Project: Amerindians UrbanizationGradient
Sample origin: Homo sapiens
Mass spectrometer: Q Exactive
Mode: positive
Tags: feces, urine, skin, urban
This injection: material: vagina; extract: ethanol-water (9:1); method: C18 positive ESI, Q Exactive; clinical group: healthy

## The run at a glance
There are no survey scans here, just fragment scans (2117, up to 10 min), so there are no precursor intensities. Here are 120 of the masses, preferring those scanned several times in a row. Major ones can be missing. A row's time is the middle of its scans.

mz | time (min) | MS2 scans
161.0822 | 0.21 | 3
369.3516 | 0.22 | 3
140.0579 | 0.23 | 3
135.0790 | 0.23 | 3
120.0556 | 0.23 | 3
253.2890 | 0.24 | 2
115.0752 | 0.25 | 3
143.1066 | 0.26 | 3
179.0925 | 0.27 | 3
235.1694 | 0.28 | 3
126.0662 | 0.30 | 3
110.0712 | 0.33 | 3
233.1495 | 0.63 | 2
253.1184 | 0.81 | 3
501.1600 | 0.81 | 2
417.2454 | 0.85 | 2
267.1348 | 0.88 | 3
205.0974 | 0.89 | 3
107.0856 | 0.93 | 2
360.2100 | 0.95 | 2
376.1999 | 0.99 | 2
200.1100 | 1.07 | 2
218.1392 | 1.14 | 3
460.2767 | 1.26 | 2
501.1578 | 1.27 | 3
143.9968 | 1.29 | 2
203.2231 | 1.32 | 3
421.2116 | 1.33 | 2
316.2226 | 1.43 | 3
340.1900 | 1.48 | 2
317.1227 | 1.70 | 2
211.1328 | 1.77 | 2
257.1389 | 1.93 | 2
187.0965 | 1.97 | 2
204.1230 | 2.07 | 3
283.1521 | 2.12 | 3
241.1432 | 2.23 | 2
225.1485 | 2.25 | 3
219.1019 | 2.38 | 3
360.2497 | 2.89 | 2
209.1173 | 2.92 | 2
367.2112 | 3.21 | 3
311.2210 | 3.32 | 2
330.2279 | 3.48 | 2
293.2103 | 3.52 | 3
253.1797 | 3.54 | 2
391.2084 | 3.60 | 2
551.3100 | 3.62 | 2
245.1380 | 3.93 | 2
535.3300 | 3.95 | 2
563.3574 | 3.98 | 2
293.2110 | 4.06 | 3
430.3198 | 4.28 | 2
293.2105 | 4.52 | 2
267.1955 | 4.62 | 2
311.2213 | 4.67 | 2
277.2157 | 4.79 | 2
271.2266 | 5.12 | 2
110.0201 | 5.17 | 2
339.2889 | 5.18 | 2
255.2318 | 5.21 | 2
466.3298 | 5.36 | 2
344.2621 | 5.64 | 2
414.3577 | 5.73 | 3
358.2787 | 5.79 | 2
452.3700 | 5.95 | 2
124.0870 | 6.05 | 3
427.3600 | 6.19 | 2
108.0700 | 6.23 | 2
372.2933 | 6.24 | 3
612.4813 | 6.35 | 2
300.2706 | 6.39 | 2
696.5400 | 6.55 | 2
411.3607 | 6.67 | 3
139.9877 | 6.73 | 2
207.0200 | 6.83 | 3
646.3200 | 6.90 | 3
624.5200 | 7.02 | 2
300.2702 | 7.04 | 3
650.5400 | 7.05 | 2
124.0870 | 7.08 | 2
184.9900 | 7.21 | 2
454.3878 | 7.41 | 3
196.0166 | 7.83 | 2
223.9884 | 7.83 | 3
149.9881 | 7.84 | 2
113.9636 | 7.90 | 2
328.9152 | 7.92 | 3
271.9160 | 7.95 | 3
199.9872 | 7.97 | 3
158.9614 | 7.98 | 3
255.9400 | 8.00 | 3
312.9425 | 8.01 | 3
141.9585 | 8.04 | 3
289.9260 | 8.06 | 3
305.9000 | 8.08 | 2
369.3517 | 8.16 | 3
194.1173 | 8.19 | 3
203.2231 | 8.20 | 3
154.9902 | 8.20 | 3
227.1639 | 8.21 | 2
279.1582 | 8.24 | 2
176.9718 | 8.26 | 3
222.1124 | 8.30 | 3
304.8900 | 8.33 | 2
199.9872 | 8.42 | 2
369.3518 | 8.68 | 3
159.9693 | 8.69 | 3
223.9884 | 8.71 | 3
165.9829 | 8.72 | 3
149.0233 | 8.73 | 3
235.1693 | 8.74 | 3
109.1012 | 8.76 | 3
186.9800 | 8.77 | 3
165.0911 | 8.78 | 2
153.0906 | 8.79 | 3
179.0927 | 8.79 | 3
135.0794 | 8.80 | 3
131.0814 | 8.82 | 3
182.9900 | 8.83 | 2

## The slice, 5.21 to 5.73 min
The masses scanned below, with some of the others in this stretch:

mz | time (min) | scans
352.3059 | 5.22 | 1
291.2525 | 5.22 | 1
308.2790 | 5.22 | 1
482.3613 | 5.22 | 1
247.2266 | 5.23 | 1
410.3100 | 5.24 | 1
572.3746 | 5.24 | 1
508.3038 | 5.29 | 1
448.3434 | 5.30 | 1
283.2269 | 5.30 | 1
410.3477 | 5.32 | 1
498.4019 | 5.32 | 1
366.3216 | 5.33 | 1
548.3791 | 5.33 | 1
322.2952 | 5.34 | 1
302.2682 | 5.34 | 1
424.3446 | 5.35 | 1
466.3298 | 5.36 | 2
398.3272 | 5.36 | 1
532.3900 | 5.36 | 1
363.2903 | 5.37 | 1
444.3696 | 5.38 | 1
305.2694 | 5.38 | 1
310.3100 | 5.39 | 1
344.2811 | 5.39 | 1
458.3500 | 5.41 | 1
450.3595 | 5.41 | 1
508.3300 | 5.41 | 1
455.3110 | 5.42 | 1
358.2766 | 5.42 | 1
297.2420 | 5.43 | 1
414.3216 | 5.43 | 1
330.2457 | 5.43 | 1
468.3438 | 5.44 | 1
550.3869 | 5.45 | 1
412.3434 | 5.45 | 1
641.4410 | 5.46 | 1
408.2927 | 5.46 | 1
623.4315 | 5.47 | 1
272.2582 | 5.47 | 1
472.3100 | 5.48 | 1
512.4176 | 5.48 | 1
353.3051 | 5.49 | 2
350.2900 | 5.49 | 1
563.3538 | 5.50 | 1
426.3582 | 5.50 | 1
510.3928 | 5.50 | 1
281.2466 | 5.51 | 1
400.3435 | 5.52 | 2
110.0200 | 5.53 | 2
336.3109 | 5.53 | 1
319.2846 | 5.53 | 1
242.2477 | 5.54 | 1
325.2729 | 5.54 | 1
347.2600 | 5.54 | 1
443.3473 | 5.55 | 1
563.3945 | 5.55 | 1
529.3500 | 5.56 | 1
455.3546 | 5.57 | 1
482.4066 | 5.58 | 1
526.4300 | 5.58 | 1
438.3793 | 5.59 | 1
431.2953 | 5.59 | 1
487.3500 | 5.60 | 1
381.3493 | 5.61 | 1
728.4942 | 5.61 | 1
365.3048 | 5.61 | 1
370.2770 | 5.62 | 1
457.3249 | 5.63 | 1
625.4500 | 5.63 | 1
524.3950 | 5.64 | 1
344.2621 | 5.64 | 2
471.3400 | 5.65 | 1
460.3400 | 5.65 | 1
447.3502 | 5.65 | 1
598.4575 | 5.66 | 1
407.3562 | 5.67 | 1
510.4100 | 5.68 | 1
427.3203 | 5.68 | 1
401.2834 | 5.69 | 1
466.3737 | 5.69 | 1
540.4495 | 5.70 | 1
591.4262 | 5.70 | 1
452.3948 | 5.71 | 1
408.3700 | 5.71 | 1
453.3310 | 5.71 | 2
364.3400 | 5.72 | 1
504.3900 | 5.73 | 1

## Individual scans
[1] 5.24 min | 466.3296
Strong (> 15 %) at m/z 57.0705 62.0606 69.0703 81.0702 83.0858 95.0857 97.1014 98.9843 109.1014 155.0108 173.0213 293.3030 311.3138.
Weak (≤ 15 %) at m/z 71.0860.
C23H49NO6P+; most likely C23H48NO6P as [M+H]+. No structure assigned. (p = 0.95). Class: Glycerophospholipids.
Peak formulas, by exact mass: m/z 173.0213 C3H10O6P+ | m/z 155.0108 C3H8O5P+ | m/z 109.1014 C8H13+ | m/z 98.9843 H4O4P+ | m/z 97.1014 C7H13+ | m/z 95.0857 C7H11+ | m/z 83.0858 C6H11+ | m/z 81.0702 C6H9+ | m/z 71.0860 C5H11+ | m/z 69.0703 C5H9+ | m/z 62.0606 C2H8NO+ | m/z 57.0705 C4H9+

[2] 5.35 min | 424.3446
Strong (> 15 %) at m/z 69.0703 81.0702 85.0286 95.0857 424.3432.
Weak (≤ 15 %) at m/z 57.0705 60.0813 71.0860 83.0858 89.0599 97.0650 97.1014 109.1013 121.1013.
Tentative composition C25H46NO4+. This scan alone may not settle the call. (p = 0.62).
Peak formulas, by exact mass: m/z 424.3432 C25H46NO4+ precursor | m/z 109.1013 C8H13+ | m/z 97.1014 C7H13+ | m/z 97.0650 C6H9O+ | m/z 95.0857 C7H11+ | m/z 85.0286 C4H5O2+ | m/z 83.0858 C6H11+ | m/z 81.0702 C6H9+ | m/z 71.0860 C5H11+ | m/z 69.0703 C5H9+ | m/z 60.0813 C3H10N+ | m/z 57.0705 C4H9+

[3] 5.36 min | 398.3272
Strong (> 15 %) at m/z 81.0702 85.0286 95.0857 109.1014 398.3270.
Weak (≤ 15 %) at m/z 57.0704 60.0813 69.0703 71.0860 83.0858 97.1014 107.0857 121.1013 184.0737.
Lipid: CAR 16:1 (C23H43NO4, [M+H]+).
Peak formulas, by exact mass: m/z 398.3270 C23H44NO4+ precursor | m/z 109.1014 C8H13+ | m/z 107.0857 C8H11+ | m/z 97.1014 C7H13+ | m/z 95.0857 C7H11+ | m/z 85.0286 C4H5O2+ | m/z 83.0858 C6H11+ | m/z 81.0702 C6H9+ | m/z 71.0860 C5H11+ | m/z 69.0703 C5H9+ | m/z 60.0813 C3H10N+ | m/z 57.0704 C4H9+

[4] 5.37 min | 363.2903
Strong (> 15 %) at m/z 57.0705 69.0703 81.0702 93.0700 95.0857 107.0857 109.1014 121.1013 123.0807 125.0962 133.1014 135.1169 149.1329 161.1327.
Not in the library, but it fragments like FA 20:4 offset by +58.0419 = +C3H6O. Ion C23H39O3+, neutral C23H38O3. The formula is firmer than the structure.
Peak formulas, by exact mass: m/z 161.1327 C12H17+ | m/z 149.1329 C11H17+ | m/z 135.1169 C10H15+ | m/z 125.0962 C8H13O+ | m/z 109.1014 C8H13+ | m/z 107.0857 C8H11+ | m/z 95.0857 C7H11+ | m/z 93.0700 C7H9+ | m/z 81.0702 C6H9+ | m/z 69.0703 C5H9+ | m/z 57.0705 C4H9+

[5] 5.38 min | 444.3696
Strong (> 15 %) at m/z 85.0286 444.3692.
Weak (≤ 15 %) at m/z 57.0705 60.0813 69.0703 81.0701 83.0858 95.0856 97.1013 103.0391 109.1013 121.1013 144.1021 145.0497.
CAR 18:0;O, C25H49NO5, [M+H]+; acylcarnitine by its class-specific fragments.
Peak formulas, by exact mass: m/z 444.3692 C25H50NO5+ precursor | m/z 145.0497 C6H9O4+ | m/z 144.1021 C7H14NO2+ | m/z 85.0286 C4H5O2+ | m/z 60.0813 C3H10N+

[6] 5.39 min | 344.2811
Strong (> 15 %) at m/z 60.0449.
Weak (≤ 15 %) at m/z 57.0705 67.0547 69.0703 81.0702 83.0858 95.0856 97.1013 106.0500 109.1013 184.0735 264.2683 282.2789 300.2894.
Composition C19H38NO4+; not identified further. (p = 1.00). Class: Carboxylic acids and derivatives.
Peak formulas, by exact mass: m/z 300.2894 C18H38NO2+ (CO2 lost) | m/z 282.2789 C18H36NO+ (CH2O3 lost) | m/z 264.2683 C18H34N+ (CH4O4 lost) | m/z 109.1013 C8H13+ | m/z 106.0500 C3H8NO3+ | m/z 97.1013 C7H13+ | m/z 95.0856 C7H11+ | m/z 83.0858 C6H11+ | m/z 81.0702 C6H9+ | m/z 69.0703 C5H9+ | m/z 67.0547 C5H7+ | m/z 60.0449 C2H6NO+ | m/z 57.0705 C4H9+

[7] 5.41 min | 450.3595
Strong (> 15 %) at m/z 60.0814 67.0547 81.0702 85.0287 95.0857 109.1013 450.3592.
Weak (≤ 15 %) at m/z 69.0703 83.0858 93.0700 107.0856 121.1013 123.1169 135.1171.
Composition C27H48NO4+; not identified further. (p = 1.00). Class: Fatty Acyls.
Peak formulas, by exact mass: m/z 450.3592 C27H48NO4+ precursor | m/z 135.1171 C10H15+ | m/z 123.1169 C9H15+ | m/z 109.1013 C8H13+ | m/z 107.0856 C8H11+ | m/z 95.0857 C7H11+ | m/z 93.0700 C7H9+ | m/z 85.0287 C4H5O2+ | m/z 83.0858 C6H11+ | m/z 81.0702 C6H9+ | m/z 69.0703 C5H9+ | m/z 67.0547 C5H7+ | m/z 60.0814 C3H10N+

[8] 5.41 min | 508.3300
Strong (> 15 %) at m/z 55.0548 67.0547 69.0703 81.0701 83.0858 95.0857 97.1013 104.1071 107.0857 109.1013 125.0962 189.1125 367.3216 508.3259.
Low-mass fragments fit 109.1013 C8H13+, 107.0857 C8H11+, 104.1071 C5H14NO+, 97.1013 C7H13+, 95.0857 C7H11+, 83.0858 C6H11+, 81.0701 C6H9+, 69.0703 C5H9+, 67.0547 C5H7+, 55.0548 C4H7+. Tentative formulas, best first: C25H50NO7S+ 0.31.

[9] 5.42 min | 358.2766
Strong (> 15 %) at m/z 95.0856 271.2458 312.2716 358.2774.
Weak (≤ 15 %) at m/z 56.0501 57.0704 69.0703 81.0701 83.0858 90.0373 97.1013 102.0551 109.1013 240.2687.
C20H40NO2S+; most likely C20H39NO2S as [M+H]+. No structure assigned. (p = 0.84).
Structure candidates for C20H39NO2S [M+H]+, most likely first: CCCCCCCCCCCCCCCC1NC(C(=O)O)CCS1 (in silico): 21% | none of these: 79%
Peak formulas, by exact mass: m/z 358.2774 C20H40NO2S+ precursor | m/z 312.2716 C19H38NS+ (CH2O2 lost) | m/z 271.2458 C17H35S+ (C3H5NO2 lost) | m/z 240.2687 C16H34N+ (C4H6O2S lost) | m/z 109.1013 C8H13+ | m/z 102.0551 C4H8NO2+ | m/z 97.1013 C7H13+ | m/z 95.0856 C7H11+ | m/z 90.0373 C3H8NS+ | m/z 83.0858 C6H11+ | m/z 81.0701 C6H9+ | m/z 69.0703 C5H9+ | m/z 57.0704 C4H9+ | m/z 56.0501 C3H6N+

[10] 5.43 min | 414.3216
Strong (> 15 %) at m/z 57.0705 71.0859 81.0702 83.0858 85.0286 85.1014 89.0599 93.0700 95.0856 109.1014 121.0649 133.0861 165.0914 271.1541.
Composition C23H44NO5+; not identified further. (p = 1.00).
Peak formulas, by exact mass: m/z 271.1541 C14H23O5+ (C9H21N lost) | m/z 165.0914 C10H13O2+ | m/z 121.0649 C8H9O+ | m/z 109.1014 C8H13+ | m/z 95.0856 C7H11+ | m/z 93.0700 C7H9+ | m/z 85.1014 C6H13+ | m/z 85.0286 C4H5O2+ | m/z 83.0858 C6H11+ | m/z 81.0702 C6H9+ | m/z 71.0859 C5H11+ | m/z 57.0705 C4H9+

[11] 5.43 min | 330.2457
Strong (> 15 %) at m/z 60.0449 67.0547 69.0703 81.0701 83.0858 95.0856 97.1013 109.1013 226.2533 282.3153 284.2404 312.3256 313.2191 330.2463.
C18H36NO2S+; most likely C18H35NO2S as [M+H]+. No structure assigned. (p = 0.87). Class: Carboxylic acids and derivatives.
Structure candidates for C18H35NO2S [M+H]+, most likely first: CCCCCCCCCCCCCCC1NC(C(=O)O)CS1 (in silico): 22% | none of these: 78%
Peak formulas, by exact mass: m/z 330.2463 C18H36NO2S+ precursor | m/z 313.2191 C18H33O2S+ (NH3 lost) | m/z 284.2404 C17H34NS+ (CH2O2 lost) | m/z 226.2533 C15H32N+ (C3H4O2S lost) | m/z 109.1013 C8H13+ | m/z 97.1013 C7H13+ | m/z 95.0856 C7H11+ | m/z 83.0858 C6H11+ | m/z 81.0701 C6H9+ | m/z 69.0703 C5H9+ | m/z 67.0547 C5H7+ | m/z 60.0449 C2H6NO+

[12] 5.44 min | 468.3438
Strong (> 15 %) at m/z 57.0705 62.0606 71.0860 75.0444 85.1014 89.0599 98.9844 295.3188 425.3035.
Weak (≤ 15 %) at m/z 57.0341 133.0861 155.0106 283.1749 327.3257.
Probably LPE O-18:0, C23H50NO6P, as [M+H]+. (p = 0.71).
Peak formulas, by exact mass: m/z 425.3035 C21H46O6P+ (C2H5N lost) | m/z 327.3257 C21H43O2+ (C2H8NO4P lost) | m/z 155.0106 C3H8O5P+ | m/z 98.9844 H4O4P+ | m/z 85.1014 C6H13+ | m/z 75.0444 C3H7O2+ | m/z 71.0860 C5H11+ | m/z 62.0606 C2H8NO+ | m/z 57.0705 C4H9+ | m/z 57.0341 C3H5O+

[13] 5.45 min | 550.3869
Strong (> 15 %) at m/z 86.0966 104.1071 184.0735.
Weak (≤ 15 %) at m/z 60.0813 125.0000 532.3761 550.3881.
Lipid: LPC 20:1 (C28H56NO7P, [M+H]+). The chain is known only by its carbons and double bonds.
Peak formulas, by exact mass: m/z 550.3881 C28H57NO7P+ precursor | m/z 532.3761 C28H55NO6P+ (H2O lost) | m/z 184.0735 C5H15NO4P+ | m/z 125.0000 C2H6O4P+ | m/z 104.1071 C5H14NO+ | m/z 86.0966 C5H12N+ | m/z 60.0813 C3H10N+

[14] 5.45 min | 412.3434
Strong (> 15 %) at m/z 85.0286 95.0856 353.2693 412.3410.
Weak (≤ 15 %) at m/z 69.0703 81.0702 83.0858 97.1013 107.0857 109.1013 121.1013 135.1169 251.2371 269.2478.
acylcarnitine; CAR 17:1; C24H45NO4; [M+H]+.
Peak formulas, by exact mass: m/z 412.3410 C24H46NO4+ precursor | m/z 353.2693 C21H37O4+ (C3H9N lost) | m/z 269.2478 C17H33O2+ (C7H13NO2 lost) | m/z 251.2371 C17H31O+ (C7H15NO3 lost) | m/z 135.1169 C10H15+ | m/z 109.1013 C8H13+ | m/z 107.0857 C8H11+ | m/z 97.1013 C7H13+ | m/z 95.0856 C7H11+ | m/z 85.0286 C4H5O2+ | m/z 83.0858 C6H11+ | m/z 81.0702 C6H9+ | m/z 69.0703 C5H9+

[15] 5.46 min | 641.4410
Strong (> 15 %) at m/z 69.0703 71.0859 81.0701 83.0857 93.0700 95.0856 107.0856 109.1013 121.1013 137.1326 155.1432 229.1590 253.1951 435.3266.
Composition C39H61O7+; not identified further. (p = 0.95).
Peak formulas, by exact mass: m/z 435.3266 C30H43O2+ | m/z 253.1951 C19H25+ | m/z 229.1590 C16H21O+ | m/z 155.1432 C10H19O+ | m/z 137.1326 C10H17+ | m/z 109.1013 C8H13+ | m/z 107.0856 C8H11+ | m/z 95.0856 C7H11+ | m/z 93.0700 C7H9+ | m/z 83.0857 C6H11+ | m/z 81.0701 C6H9+ | m/z 71.0859 C5H11+ | m/z 69.0703 C5H9+

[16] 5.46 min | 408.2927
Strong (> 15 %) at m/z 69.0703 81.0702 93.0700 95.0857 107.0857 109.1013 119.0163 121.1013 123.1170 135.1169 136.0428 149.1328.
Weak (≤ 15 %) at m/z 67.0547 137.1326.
Tentative composition C24H42NO2S+. (p = 0.74).
Structure candidates for C24H41NO2S [M+H]+, most likely first: COC(=O)C(CS)NCC=C(C)CCC=C(C)CCC=C(C)CCC=C(C)C: 48% | COC(=O)C(N)CSCC=C(C)CCC=C(C)CCC=C(C)CCC=C(C)C: 5% | COC(=O)C(N)CSC(C=C(C)CCC=C(C)C)CC=C(C)CCC=C(C)C: 4% | none of these: 43%
Peak formulas, by exact mass: m/z 149.1328 C11H17+ | m/z 137.1326 C10H17+ | m/z 136.0428 C4H10NO2S+ | m/z 135.1169 C10H15+ | m/z 123.1170 C9H15+ | m/z 119.0163 C4H7O2S+ | m/z 109.1013 C8H13+ | m/z 107.0857 C8H11+ | m/z 95.0857 C7H11+ | m/z 93.0700 C7H9+ | m/z 81.0702 C6H9+ | m/z 69.0703 C5H9+ | m/z 67.0547 C5H7+

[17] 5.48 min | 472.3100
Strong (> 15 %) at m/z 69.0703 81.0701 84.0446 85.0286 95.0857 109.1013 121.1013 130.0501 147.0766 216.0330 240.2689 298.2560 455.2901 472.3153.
Tentative composition C21H46NO10+. This spectrum alone may not be enough to confirm it. (p = 0.54).
Peak formulas, by exact mass: m/z 472.3153 C21H46NO10+ precursor | m/z 240.2689 C16H34N+ | m/z 109.1013 C8H13+ | m/z 95.0857 C7H11+ | m/z 85.0286 C4H5O2+ | m/z 81.0701 C6H9+ | m/z 69.0703 C5H9+

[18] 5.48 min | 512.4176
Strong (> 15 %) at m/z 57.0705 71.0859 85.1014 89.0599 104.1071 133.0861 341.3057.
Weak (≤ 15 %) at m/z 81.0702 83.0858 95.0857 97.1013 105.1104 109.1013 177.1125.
Tentative composition C26H58NO8+. (p = 0.74).
Peak formulas, by exact mass: m/z 177.1125 C8H17O4+ | m/z 109.1013 C8H13+ | m/z 97.1013 C7H13+ | m/z 95.0857 C7H11+ | m/z 89.0599 C4H9O2+ | m/z 85.1014 C6H13+ | m/z 83.0858 C6H11+ | m/z 81.0702 C6H9+ | m/z 71.0859 C5H11+ | m/z 57.0705 C4H9+

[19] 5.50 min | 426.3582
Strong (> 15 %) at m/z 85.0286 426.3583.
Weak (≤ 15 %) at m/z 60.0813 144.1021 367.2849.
Composition C25H48NO4+; not identified further. (p = 1.00). Class: Fatty Acyls.
Peak formulas, by exact mass: m/z 426.3583 C25H48NO4+ precursor | m/z 85.0286 C4H5O2+ | m/z 60.0813 C3H10N+

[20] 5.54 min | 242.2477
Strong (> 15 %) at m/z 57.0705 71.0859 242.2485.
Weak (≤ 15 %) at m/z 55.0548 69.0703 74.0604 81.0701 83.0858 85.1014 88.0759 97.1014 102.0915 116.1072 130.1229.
C15H32NO+; most likely C15H31NO as [M+H]+. No structure assigned. (p = 0.98).
Structure candidates for C15H31NO [M+H]+, most likely first: Pentadecanamide, CCCCCCCCCCCCCCC(N)=O: 21% | N-tridecylacetamide, CCCCCCCCCCCCCNC(C)=O: 6% | none of these: 73%
Peak formulas, by exact mass: m/z 242.2485 C15H32NO+ precursor | m/z 116.1072 C6H14NO+ (C9H18 lost) | m/z 102.0915 C5H12NO+ (C10H20 lost) | m/z 97.1014 C7H13+ (C8H19NO lost) | m/z 88.0759 C4H10NO+ (C11H22 lost) | m/z 85.1014 C6H13+ (C9H19NO lost) | m/z 83.0858 C6H11+ (C9H21NO lost) | m/z 74.0604 C3H8NO+ (C12H24 lost) | m/z 71.0859 C5H11+ (C10H21NO lost) | m/z 69.0703 C5H9+ (C10H23NO lost) | m/z 57.0705 C4H9+ (C11H23NO lost)

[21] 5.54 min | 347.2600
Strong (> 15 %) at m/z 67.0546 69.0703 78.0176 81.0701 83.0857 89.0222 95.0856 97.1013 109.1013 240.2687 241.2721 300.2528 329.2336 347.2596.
Tentative composition C22H35O3+. This scan alone may not settle the call.

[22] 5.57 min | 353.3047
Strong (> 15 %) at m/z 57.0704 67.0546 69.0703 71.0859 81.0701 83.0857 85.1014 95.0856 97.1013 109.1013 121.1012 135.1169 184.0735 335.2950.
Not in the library, but it fragments like FA 18:1 offset by +70.0419 = +C4H6O. Likely C22H40O3, observed as [M+H]+. The link is tentative.
Peak formulas, by exact mass: m/z 335.2950 C22H39O2+ (H2O lost) | m/z 135.1169 C10H15+ | m/z 109.1013 C8H13+ | m/z 97.1013 C7H13+ | m/z 95.0856 C7H11+ | m/z 85.1014 C6H13+ | m/z 83.0857 C6H11+ | m/z 81.0701 C6H9+ | m/z 71.0859 C5H11+ | m/z 69.0703 C5H9+ | m/z 67.0546 C5H7+ | m/z 57.0704 C4H9+

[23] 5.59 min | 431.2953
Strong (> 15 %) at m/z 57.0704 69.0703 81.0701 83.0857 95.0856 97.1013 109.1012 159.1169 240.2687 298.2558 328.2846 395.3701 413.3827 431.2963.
Low-mass fragments fit 159.1169 C12H15+, 109.1012 C8H13+, 97.1013 C7H13+, 95.0856 C7H11+, 83.0857 C6H11+, 81.0701 C6H9+, 69.0703 C5H9+, 57.0704 C4H9+.

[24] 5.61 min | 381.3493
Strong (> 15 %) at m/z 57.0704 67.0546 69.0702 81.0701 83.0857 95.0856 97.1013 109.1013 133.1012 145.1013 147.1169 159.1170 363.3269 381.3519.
C28H45+; most likely C28H48O2 as [M+H-2H2O]+. No structure assigned. (p = 0.81). Class: Steroids and steroid derivatives.
Peak formulas, by exact mass: m/z 381.3519 C28H45+ precursor | m/z 159.1170 C12H15+ | m/z 147.1169 C11H15+ | m/z 145.1013 C11H13+ | m/z 109.1013 C8H13+ | m/z 97.1013 C7H13+ | m/z 95.0856 C7H11+ | m/z 83.0857 C6H11+ | m/z 81.0701 C6H9+ | m/z 69.0702 C5H9+ | m/z 67.0546 C5H7+ | m/z 57.0704 C4H9+

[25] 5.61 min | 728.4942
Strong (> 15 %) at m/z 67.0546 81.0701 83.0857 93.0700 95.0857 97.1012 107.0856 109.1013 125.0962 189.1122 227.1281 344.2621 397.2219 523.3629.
Tentative composition C39H70NO11+.
Peak formulas, by exact mass: m/z 523.3629 C30H51O7+ | m/z 397.2219 C21H33O7+ | m/z 227.1281 C12H19O4+ | m/z 189.1122 C9H17O4+ | m/z 125.0962 C8H13O+ | m/z 109.1013 C8H13+ | m/z 107.0856 C8H11+ | m/z 97.1012 C7H13+ | m/z 95.0857 C7H11+ | m/z 93.0700 C7H9+ | m/z 83.0857 C6H11+ | m/z 81.0701 C6H9+ | m/z 67.0546 C5H7+

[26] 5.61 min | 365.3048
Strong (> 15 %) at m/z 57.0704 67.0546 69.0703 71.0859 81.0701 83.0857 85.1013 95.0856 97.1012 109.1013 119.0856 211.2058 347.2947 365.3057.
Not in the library, but it fragments like FA 18:2;O offset by +68.0626 = +C5H8. So [M+H]+ of C23H40O3. The scaffold is a hypothesis.
Peak formulas, by exact mass: m/z 365.3057 C23H41O3+ precursor | m/z 347.2947 C23H39O2+ (H2O lost) | m/z 119.0856 C9H11+ | m/z 109.1013 C8H13+ | m/z 97.1012 C7H13+ | m/z 95.0856 C7H11+ | m/z 85.1013 C6H13+ | m/z 83.0857 C6H11+ | m/z 81.0701 C6H9+ | m/z 71.0859 C5H11+ | m/z 69.0703 C5H9+ | m/z 67.0546 C5H7+ | m/z 57.0704 C4H9+

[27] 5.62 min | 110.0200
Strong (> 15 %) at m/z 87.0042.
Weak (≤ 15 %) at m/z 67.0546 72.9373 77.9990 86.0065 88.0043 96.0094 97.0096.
Reads as inorganic or metal-containing ion. This scan alone may not settle the call. (p = 0.90)

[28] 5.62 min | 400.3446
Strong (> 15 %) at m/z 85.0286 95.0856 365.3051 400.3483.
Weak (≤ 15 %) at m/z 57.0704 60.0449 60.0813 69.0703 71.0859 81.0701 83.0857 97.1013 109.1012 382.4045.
Composition C23H46NO4+; not identified further. (p = 1.00). Class: Fatty Acyls.
Peak formulas, by exact mass: m/z 365.3051 C23H41O3+ (H2O + NH3 lost) | m/z 109.1012 C8H13+ | m/z 97.1013 C7H13+ | m/z 95.0856 C7H11+ | m/z 85.0286 C4H5O2+ | m/z 83.0857 C6H11+ | m/z 81.0701 C6H9+ | m/z 71.0859 C5H11+ | m/z 69.0703 C5H9+ | m/z 60.0813 C3H10N+ | m/z 60.0449 C2H6NO+ | m/z 57.0704 C4H9+

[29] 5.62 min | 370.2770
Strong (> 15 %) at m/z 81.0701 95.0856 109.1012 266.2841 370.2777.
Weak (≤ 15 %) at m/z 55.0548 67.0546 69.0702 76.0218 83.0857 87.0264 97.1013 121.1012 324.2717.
Tentative composition C21H40NO2S+. (p = 0.66).
Structure candidates for C21H39NO2S [M+H]+, most likely first: CCCCCCCCC=CCCCCCCCC1NC(C(=O)O)CS1 (in silico): 16% | none of these: 84%
Peak formulas, by exact mass: m/z 370.2777 C21H40NO2S+ precursor | m/z 324.2717 C20H38NS+ (CH2O2 lost) | m/z 266.2841 C18H36N+ (C3H4O2S lost) | m/z 109.1012 C8H13+ | m/z 97.1013 C7H13+ | m/z 95.0856 C7H11+ | m/z 87.0264 C4H7S+ | m/z 83.0857 C6H11+ | m/z 81.0701 C6H9+ | m/z 76.0218 C2H6NS+ | m/z 69.0702 C5H9+ | m/z 67.0546 C5H7+ | m/z 55.0548 C4H7+

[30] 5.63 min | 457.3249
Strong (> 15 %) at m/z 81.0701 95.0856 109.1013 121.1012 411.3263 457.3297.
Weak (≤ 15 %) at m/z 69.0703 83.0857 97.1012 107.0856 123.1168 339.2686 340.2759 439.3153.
Mass differences fit H2O to 439.3153. Low-mass fragments fit 123.1168 C9H15+, 109.1013 C8H13+, 107.0856 C8H11+, 97.1012 C7H13+, 95.0856 C7H11+, 83.0857 C6H11+, 81.0701 C6H9+, 69.0703 C5H9+. Tentative formulas, best first: C29H46O2P+ 0.15.

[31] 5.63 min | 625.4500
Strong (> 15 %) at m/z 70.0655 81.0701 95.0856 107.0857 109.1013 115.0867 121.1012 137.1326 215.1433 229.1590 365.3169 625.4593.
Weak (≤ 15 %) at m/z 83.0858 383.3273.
Low-mass fragments fit 137.1326 C10H17+, 115.0867 C5H11N2O+, 109.1013 C8H13+, 107.0857 C8H11+, 95.0856 C7H11+, 83.0858 C6H11+, 81.0701 C6H9+, 70.0655 C4H8N+.

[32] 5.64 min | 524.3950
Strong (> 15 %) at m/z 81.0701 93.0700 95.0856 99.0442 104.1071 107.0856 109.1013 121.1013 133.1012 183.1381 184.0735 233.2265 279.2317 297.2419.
Low-mass fragments fit 109.1013 C8H13+, 107.0856 C8H11+, 104.1071 C5H14NO+, 95.0856 C7H11+, 93.0700 C7H9+, 81.0701 C6H9+.

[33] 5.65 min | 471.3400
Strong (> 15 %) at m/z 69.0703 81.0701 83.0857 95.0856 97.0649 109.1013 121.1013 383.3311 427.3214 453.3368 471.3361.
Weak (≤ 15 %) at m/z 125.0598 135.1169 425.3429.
Low-mass fragments fit 135.1169 C10H15+, 109.1013 C8H13+, 95.0856 C7H11+, 83.0857 C6H11+, 81.0701 C6H9+, 69.0703 C5H9+.

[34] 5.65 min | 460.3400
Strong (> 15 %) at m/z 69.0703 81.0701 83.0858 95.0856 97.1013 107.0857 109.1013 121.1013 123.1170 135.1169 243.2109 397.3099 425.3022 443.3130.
Tentative composition C26H47NNaO4+. This ion alone may not settle the call. (p = 0.63).
Peak formulas, by exact mass: m/z 443.3130 C26H44NaO4+ (NH3 lost) | m/z 397.3099 C25H42NaO2+ (CH5NO2 lost) | m/z 243.2109 C18H27+ | m/z 135.1169 C10H15+ | m/z 123.1170 C9H15+ | m/z 109.1013 C8H13+ | m/z 107.0857 C8H11+ | m/z 97.1013 C7H13+ | m/z 95.0856 C7H11+ | m/z 83.0858 C6H11+ | m/z 81.0701 C6H9+ | m/z 69.0703 C5H9+

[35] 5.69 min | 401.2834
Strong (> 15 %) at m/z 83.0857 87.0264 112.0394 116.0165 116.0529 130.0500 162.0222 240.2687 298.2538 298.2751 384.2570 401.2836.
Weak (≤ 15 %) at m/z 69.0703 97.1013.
C21H41N2O3S+; most likely C21H40N2O3S as [M+H]+. No structure assigned. (p = 0.88). Class: Carboxylic acids and derivatives.
Structure candidates for C21H40N2O3S [M+H]+, most likely first: CCCCCCCCCCCCCCCC1NC(C(=O)NCC(=O)O)CS1 (in silico): 19% | none of these: 81%
Peak formulas, by exact mass: m/z 401.2836 C21H41N2O3S+ precursor | m/z 384.2570 C21H38NO3S+ (NH3 lost) | m/z 298.2751 C18H36NO2+ (C3H5NOS lost) | m/z 298.2538 C21H32N+ | m/z 240.2687 C16H34N+ (C5H7NO3S lost) | m/z 162.0222 C5H8NO3S+ | m/z 130.0500 C5H8NO3+ | m/z 116.0529 C5H10NS+ | m/z 116.0165 C4H6NOS+ | m/z 112.0394 C5H6NO2+ | m/z 97.1013 C7H13+ | m/z 87.0264 C4H7S+ | m/z 83.0857 C6H11+ | m/z 69.0703 C5H9+

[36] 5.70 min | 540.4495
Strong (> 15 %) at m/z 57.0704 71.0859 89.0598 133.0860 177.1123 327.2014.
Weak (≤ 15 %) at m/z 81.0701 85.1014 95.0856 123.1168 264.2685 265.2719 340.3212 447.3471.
C28H62NO8+; most likely C28H58O8 as [M+NH4]+. No structure assigned. (p = 0.94). Class: Organooxygen compounds.
Structure candidates for C28H58O8 [M+NH4]+, most likely first: CCCCCCCCCCCCCCOCCOCCOCCOCCOCCOCCOCCO: 52% | none of these: 48%
Peak formulas, by exact mass: m/z 327.2014 C14H31O8+ | m/z 264.2685 C18H34N+ | m/z 123.1168 C9H15+ | m/z 95.0856 C7H11+ | m/z 85.1014 C6H13+ | m/z 81.0701 C6H9+ | m/z 71.0859 C5H11+ | m/z 57.0704 C4H9+

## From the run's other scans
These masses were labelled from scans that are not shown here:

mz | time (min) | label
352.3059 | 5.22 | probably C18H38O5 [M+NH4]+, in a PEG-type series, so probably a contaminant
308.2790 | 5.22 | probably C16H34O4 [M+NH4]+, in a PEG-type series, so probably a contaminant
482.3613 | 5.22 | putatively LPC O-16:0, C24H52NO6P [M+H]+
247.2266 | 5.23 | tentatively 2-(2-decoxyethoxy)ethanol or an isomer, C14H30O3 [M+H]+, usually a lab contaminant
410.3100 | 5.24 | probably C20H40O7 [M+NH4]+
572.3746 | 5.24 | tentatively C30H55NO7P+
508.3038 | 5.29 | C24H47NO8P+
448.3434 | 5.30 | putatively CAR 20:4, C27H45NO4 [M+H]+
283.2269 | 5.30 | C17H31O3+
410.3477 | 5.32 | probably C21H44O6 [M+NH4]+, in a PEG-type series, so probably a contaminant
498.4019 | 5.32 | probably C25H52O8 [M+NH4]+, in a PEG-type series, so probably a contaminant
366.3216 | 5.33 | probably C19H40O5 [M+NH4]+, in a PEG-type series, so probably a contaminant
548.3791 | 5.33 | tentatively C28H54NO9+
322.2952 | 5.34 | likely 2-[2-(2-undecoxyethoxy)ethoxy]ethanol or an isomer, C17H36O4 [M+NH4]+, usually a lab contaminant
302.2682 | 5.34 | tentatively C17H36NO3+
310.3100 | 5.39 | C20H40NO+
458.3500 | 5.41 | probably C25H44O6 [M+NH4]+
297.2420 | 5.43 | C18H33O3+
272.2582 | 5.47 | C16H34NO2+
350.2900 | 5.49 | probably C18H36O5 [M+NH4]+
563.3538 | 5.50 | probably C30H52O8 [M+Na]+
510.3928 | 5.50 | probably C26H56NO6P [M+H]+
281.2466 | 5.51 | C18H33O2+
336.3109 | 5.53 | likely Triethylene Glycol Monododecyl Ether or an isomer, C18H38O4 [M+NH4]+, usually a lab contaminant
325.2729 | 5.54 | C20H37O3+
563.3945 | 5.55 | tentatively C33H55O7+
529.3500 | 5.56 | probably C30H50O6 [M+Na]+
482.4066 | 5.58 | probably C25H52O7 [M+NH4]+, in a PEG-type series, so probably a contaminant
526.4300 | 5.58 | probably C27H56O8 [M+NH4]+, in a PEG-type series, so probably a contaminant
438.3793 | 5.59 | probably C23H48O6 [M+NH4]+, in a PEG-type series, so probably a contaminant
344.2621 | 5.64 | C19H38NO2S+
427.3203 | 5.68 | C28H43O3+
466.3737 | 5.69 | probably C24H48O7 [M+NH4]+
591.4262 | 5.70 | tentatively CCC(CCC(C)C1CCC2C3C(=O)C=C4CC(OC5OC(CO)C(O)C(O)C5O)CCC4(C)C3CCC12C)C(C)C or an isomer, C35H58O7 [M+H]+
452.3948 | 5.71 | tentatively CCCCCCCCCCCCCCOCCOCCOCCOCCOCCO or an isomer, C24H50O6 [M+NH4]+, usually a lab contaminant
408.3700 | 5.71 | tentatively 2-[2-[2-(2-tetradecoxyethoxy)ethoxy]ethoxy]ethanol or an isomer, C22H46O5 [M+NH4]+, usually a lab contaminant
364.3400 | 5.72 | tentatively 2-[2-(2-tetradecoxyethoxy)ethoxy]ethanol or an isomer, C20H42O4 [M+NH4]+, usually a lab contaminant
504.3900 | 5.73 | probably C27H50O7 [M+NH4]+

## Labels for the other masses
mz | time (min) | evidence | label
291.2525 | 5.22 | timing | probably [M+H]+ of the molecule that gives 308.2790 (C16H34O4), in a PEG-type series, so probably a contaminant
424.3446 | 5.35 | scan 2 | tentatively C25H46NO4+
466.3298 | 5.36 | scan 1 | probably C23H48NO6P [M+H]+
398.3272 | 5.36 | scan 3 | CAR 16:1, C23H43NO4 [M+H]+
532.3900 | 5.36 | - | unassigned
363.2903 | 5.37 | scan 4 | C23H39O3+
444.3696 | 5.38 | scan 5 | CAR 18:0;O, C25H49NO5 [M+H]+
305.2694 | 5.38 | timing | probably [M+H]+ of the molecule that gives 322.2952 (likely 2-[2-(2-undecoxyethoxy)ethoxy]ethanol or an isomer), usually a lab contaminant
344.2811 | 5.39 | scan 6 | C19H38NO4+
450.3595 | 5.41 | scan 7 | C27H48NO4+
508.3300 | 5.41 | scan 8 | unassigned
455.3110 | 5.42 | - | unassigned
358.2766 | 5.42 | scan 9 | probably C20H39NO2S [M+H]+
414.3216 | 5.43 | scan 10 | C23H44NO5+
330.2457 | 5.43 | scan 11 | probably C18H35NO2S [M+H]+
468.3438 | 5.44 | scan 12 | likely LPE O-18:0, C23H50NO6P [M+H]+
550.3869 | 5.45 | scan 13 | LPC 20:1, C28H56NO7P [M+H]+
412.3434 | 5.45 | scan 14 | CAR 17:1, C24H45NO4 [M+H]+
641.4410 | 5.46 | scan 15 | C39H61O7+
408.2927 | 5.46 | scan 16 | tentatively C24H42NO2S+
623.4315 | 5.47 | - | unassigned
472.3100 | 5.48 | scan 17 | tentatively C21H46NO10+
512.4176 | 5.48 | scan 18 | tentatively C26H58NO8+
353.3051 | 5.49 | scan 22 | probably C22H40O3 [M+H]+
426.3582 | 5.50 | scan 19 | C25H48NO4+
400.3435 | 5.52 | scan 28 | C23H46NO4+
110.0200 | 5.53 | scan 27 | probably an inorganic or metal-containing ion
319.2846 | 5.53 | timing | probably [M+H]+ of the molecule that gives 336.3109 (likely Triethylene Glycol Monododecyl Ether or an isomer), usually a lab contaminant
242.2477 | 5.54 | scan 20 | probably C15H31NO [M+H]+
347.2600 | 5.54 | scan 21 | tentatively C22H35O3+
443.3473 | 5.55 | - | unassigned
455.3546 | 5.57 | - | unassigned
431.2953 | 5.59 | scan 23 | unassigned
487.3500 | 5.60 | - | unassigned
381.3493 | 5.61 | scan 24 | probably C28H48O2 [M+H-2H2O]+
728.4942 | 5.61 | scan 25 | tentatively C39H70NO11+
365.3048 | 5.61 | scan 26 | probably C23H40O3 [M+H]+
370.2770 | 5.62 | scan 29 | tentatively C21H40NO2S+
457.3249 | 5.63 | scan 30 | unassigned
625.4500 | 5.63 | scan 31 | unassigned
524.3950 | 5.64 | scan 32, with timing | probably [M+NH4]+ of the molecule that gives 529.3500 (C30H50O6)
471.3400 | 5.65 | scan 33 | unassigned
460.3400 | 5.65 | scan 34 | tentatively C26H47NNaO4+
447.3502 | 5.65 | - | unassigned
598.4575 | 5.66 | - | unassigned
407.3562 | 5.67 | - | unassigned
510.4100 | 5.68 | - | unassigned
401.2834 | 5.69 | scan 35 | probably C21H40N2O3S [M+H]+
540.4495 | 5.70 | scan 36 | probably C28H58O8 [M+NH4]+
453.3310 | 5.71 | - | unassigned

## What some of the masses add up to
- At 5.22 min, 2 masses probably come from one molecule, C16H34O4, in a PEG-type series, so probably a contaminant: 308.2790 [M+NH4]+ and 291.2525 [M+H]+.
- At 5.34 min, 2 masses probably come from one molecule, likely 2-[2-(2-undecoxyethoxy)ethoxy]ethanol or an isomer (C17H36O4), usually a lab contaminant: 322.2952 [M+NH4]+ and 305.2694 [M+H]+.
- At 5.53 min, 2 masses probably come from one molecule, likely Triethylene Glycol Monododecyl Ether or an isomer (C18H38O4), usually a lab contaminant: 336.3109 [M+NH4]+ and 319.2846 [M+H]+.
- At 5.56 min, 2 masses probably come from one molecule, C30H50O6: 529.3500 [M+Na]+ and 524.3950 [M+NH4]+.